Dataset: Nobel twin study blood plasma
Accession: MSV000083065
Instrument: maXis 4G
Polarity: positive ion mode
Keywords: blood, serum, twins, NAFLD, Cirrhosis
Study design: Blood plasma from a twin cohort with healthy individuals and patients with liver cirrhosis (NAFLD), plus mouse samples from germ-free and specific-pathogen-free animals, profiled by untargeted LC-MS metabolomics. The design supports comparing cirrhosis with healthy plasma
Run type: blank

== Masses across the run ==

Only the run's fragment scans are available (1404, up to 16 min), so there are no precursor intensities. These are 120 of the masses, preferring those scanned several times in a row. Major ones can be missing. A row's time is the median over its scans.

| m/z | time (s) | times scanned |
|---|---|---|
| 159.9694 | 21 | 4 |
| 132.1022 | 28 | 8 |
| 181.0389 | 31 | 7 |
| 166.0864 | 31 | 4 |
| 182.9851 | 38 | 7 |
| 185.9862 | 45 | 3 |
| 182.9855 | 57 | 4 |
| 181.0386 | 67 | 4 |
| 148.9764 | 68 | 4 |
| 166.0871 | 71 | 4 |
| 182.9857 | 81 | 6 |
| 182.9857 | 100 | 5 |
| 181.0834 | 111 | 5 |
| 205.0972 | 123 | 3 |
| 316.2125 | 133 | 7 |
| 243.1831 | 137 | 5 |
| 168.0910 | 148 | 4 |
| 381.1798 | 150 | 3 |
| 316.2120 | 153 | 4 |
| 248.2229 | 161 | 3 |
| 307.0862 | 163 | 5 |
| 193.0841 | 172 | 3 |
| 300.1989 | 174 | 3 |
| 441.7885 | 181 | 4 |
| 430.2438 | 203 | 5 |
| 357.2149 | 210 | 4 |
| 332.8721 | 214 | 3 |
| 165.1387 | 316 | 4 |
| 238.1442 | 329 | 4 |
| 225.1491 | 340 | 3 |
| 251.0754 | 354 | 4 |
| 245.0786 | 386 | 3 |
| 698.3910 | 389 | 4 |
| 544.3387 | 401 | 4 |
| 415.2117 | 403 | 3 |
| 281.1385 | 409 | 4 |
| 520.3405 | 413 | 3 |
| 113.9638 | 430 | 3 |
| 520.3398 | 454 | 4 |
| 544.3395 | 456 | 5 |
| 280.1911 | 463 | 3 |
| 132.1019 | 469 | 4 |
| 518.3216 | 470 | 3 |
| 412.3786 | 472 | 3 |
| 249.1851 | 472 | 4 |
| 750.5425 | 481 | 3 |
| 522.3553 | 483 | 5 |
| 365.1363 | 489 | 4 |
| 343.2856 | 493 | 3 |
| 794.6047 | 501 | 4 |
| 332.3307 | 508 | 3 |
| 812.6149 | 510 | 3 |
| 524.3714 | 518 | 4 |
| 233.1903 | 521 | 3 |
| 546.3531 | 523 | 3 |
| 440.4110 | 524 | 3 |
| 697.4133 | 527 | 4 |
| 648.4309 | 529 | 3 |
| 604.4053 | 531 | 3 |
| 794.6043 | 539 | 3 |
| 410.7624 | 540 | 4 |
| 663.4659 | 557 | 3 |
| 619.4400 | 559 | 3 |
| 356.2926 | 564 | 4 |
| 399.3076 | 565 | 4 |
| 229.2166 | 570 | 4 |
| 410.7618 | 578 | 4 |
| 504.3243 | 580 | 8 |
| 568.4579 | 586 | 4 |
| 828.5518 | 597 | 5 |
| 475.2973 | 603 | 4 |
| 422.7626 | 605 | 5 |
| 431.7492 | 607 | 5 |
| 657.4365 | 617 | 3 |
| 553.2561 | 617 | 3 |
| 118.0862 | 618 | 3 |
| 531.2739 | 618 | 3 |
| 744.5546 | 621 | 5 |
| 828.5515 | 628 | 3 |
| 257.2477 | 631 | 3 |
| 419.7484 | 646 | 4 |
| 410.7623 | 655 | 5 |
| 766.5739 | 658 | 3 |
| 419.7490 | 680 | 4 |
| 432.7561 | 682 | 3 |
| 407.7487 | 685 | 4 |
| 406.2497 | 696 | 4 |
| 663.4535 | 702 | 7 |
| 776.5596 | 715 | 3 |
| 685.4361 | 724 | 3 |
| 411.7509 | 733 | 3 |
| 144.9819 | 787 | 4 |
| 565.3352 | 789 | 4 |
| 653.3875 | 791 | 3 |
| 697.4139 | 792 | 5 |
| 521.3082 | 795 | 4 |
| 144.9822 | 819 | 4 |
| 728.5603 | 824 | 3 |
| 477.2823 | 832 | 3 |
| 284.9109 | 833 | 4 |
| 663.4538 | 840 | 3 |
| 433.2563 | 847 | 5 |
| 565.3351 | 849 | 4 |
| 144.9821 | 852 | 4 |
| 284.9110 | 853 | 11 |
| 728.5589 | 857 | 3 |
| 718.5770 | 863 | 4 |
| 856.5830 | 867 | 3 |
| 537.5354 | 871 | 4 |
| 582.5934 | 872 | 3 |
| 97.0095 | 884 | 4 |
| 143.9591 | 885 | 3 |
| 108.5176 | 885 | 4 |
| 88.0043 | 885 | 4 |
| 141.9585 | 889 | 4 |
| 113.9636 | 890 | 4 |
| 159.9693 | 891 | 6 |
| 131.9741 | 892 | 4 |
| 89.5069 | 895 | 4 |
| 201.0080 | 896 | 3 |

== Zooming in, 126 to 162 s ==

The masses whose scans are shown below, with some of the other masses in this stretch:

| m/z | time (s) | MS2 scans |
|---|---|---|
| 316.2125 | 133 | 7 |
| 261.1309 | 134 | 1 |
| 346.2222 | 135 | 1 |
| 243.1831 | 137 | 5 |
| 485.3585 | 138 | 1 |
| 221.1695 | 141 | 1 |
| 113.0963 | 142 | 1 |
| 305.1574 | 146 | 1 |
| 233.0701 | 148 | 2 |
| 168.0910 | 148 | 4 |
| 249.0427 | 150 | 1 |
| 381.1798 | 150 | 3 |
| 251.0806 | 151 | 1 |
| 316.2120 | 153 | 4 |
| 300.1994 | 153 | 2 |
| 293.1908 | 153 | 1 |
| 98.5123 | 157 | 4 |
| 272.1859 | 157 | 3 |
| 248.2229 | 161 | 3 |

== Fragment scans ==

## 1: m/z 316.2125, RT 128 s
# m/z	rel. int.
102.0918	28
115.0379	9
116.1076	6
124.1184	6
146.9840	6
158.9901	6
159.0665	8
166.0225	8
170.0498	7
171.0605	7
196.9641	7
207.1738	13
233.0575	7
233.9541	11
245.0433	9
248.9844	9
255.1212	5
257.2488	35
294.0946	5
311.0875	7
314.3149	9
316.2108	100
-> Best ion formula, uncertain: C16H30NO5+. A better scan would help confirm this.

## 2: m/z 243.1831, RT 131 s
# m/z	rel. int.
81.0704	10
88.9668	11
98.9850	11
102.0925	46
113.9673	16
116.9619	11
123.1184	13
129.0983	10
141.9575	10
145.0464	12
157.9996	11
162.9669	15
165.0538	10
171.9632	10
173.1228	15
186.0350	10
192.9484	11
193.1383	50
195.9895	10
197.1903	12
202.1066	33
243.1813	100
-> Low-mass fragments fit 81.0704 C6H9+. No confident formula. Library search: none.

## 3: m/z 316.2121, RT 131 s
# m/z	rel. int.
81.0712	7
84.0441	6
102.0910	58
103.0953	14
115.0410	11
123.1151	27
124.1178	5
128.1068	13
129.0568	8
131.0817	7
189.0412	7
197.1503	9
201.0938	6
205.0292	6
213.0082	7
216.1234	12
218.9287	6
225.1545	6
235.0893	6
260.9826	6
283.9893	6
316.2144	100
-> Low-mass fragments fit 84.0441 C4H6NO+. No confident formula. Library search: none.

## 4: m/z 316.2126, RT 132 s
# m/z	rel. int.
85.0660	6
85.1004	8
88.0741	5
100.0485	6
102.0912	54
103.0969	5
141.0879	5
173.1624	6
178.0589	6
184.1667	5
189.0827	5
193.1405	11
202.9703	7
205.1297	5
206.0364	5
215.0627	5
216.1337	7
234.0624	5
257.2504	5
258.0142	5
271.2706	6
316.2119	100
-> Best ion formula, uncertain: C16H30NO5+. A better scan would help confirm this.
Assigned peaks:
  85.1004: C6H13+
  102.0912: C5H12NO+
  316.2119: C16H30NO5+ precursor
Chance of each structure for C16H29NO5 [M+H]+:
  COC(=O)CCC(=O)OCCN1C(C)(C)CC(O)CC1(C)C: 0.25
  C=C(CC(=O)OC)OOCCN1C(C)(C)CC(O)CC1(C)C: 0.05
  something else: 0.70

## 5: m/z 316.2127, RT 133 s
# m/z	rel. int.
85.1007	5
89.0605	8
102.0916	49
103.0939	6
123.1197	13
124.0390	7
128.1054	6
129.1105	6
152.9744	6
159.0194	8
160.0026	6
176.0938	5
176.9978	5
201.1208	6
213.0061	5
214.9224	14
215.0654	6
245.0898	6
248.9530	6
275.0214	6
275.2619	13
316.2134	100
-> Best ion formula, uncertain: C16H30NO5+. A better scan would help confirm this.

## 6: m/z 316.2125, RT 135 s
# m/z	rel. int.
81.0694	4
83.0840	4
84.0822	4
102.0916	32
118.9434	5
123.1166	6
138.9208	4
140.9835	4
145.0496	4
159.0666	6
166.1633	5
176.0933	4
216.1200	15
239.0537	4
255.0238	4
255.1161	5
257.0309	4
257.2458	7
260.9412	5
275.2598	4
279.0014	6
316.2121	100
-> C16H30NO5+; most likely C16H29NO5 as [M+H]+. No structure assigned.

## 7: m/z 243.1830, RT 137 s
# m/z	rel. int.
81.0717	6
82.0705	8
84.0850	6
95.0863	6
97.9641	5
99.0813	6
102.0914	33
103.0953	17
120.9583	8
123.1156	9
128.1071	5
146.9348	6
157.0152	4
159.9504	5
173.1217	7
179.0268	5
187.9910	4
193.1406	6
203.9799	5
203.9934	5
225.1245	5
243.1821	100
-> Low-mass fragments fit 128.1071 C7H14NO+, 102.0914 C5H12NO+, 95.0863 C7H11+. No confident formula. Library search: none.

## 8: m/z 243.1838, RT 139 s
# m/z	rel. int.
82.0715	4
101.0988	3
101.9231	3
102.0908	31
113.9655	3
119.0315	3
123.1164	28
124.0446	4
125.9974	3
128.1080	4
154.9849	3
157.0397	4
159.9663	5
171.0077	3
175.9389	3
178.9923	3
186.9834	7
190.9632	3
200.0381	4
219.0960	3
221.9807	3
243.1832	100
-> Low-mass fragments fit 123.1164 C9H15+. No confident formula. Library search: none.

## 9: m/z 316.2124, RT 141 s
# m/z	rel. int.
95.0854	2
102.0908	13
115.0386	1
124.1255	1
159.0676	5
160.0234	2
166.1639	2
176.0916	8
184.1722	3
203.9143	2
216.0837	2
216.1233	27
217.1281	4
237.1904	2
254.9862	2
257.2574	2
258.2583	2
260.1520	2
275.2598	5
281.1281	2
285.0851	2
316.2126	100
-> Best ion formula, uncertain: C16H30NO5+.
Assigned peaks:
  95.0854: C7H11+
  102.0908: C5H12NO+
  115.0386: C5H7O3+
  159.0676: C10H9NO+•
  160.0234: C5H6NO5+ (C11H24 lost)
  176.0916: C7H14NO4+ (C9H16O lost)
  216.1233: C10H18NO4+ (C6H12O lost)
  316.2126: C16H30NO5+ precursor
Chance of each structure for C16H29NO5 [M+H]+:
  COC(=O)CCC(=O)OCCN1C(C)(C)CC(O)CC1(C)C: 0.20
  C=C(CC(=O)OC)OOCCN1C(C)(C)CC(O)CC1(C)C: 0.13
  COC(=O)CCC(=O)OCCN1C(C)(C)CCC(O)C1(C)C: 0.04
  something else: 0.63

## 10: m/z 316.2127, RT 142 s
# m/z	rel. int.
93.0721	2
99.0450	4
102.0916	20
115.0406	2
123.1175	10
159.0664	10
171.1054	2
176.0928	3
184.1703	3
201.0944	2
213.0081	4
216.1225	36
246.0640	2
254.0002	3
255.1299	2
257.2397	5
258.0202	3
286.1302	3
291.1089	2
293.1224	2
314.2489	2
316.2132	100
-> C16H30NO5+; most likely C16H29NO5 as [M+H]+. No structure assigned.
Assigned peaks:
  99.0450: C5H7O2+
  102.0916: C5H12NO+
  123.1175: C9H15+ (C7H15NO5 lost)
  184.1703: C11H22NO+ (C5H8O4 lost)
  216.1225: C10H18NO4+ (C6H12O lost)
  316.2132: C16H30NO5+ precursor
Chance of each structure for C16H29NO5 [M+H]+:
  COC(=O)CCC(=O)OCCN1C(C)(C)CC(O)CC1(C)C: 0.38
  C=C(CC(=O)OC)OOCCN1C(C)(C)CC(O)CC1(C)C: 0.19
  something else: 0.43

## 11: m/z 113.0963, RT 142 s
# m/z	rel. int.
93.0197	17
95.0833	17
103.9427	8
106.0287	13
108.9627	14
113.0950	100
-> C7H13O+; most likely C7H12O as [M+H]+. No structure assigned.

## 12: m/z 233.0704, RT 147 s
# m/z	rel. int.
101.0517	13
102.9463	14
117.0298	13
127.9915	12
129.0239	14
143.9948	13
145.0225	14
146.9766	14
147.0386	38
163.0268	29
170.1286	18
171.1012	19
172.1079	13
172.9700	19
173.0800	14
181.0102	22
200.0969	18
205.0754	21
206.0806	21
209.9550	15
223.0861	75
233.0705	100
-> Mass differences fit CO to 205.0754. No confident formula. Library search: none.

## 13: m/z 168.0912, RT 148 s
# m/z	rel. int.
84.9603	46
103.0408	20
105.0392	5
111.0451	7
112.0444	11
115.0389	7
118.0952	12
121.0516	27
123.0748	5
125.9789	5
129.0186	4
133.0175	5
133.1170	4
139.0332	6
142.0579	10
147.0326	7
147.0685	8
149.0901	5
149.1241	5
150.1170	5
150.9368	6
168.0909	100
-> No confident formula. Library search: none.

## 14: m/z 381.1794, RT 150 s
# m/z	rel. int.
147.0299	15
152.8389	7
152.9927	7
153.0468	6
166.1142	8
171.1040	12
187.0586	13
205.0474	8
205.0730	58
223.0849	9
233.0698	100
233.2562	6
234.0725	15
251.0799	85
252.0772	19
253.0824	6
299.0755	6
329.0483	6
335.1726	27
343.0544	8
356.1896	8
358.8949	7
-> Best ion formula, uncertain: C22H25N2O4+. A better scan would help confirm this.
Assigned peaks:
  171.1040: C12H13N+•
  205.0730: C11H11NO3+•
  233.0698: C15H9N2O+ (C7H16O3 lost)
  252.0772: C16H12O3+•

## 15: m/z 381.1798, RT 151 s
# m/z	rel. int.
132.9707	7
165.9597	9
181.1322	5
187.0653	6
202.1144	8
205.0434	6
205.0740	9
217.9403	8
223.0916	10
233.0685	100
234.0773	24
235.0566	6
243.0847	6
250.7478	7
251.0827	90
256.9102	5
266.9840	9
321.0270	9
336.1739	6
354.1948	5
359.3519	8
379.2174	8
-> Best ion formula, uncertain: C22H25N2O4+. A better scan would help confirm this.
Assigned peaks:
  233.0685: C12H11NO4+•
  234.0773: C12H12NO4+ (C10H13N lost)
  251.0827: C15H11N2O2+ (C7H14O2 lost)

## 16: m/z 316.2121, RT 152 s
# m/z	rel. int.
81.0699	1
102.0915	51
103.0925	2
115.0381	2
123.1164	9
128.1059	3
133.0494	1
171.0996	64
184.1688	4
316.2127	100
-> Best ion formula, uncertain: C16H30NO5+. A better scan would help confirm this.

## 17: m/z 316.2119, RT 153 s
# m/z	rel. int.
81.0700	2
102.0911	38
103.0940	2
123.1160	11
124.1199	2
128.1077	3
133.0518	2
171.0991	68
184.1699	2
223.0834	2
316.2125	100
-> Best ion formula, uncertain: C16H30NO5+. A better scan would help confirm this.

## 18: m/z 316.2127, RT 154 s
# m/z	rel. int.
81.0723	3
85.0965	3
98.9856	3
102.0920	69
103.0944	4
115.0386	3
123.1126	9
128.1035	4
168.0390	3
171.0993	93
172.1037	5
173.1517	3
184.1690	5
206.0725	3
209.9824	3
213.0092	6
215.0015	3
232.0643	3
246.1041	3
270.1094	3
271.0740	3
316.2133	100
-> Best ion formula, uncertain: C16H30NO5+. A better scan would help confirm this.

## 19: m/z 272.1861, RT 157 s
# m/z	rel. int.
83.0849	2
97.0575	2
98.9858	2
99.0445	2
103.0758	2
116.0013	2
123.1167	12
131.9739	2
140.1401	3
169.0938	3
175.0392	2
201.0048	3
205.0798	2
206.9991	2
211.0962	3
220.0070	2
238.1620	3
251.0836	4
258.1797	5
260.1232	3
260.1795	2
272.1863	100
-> Best ion formula, uncertain: C14H26NO4+.

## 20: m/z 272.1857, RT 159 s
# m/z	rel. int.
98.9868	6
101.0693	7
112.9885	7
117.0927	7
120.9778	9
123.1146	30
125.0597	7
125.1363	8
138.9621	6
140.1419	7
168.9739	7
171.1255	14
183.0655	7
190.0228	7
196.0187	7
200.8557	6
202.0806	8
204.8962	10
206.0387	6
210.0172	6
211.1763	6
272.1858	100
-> Best ion formula, uncertain: C14H26NO4+. A better scan would help confirm this.

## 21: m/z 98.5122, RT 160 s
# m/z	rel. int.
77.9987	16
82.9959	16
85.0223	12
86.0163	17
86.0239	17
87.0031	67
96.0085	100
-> No confident formula. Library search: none.

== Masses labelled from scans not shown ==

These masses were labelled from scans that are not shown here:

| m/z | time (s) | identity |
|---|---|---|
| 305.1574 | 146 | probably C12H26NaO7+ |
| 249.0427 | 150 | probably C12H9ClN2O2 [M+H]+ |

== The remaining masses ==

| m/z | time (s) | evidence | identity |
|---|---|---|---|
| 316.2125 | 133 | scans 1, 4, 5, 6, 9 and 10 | probably C16H29NO5 [M+H]+ |
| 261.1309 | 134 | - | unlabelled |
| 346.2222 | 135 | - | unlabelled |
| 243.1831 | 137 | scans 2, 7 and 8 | unlabelled |
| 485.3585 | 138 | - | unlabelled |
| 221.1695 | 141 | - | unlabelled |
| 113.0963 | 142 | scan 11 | probably C7H12O [M+H]+ |
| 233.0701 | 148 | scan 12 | unlabelled |
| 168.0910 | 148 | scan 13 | unlabelled |
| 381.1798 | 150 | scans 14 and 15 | tentatively C22H25N2O4+ |
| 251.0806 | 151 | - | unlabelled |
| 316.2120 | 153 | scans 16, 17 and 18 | tentatively C16H30NO5+ |
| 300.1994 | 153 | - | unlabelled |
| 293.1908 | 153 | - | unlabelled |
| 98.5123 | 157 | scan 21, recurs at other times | unlabelled (perhaps background, or a peak's tail) |
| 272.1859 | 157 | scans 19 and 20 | tentatively C14H26NO4+ |
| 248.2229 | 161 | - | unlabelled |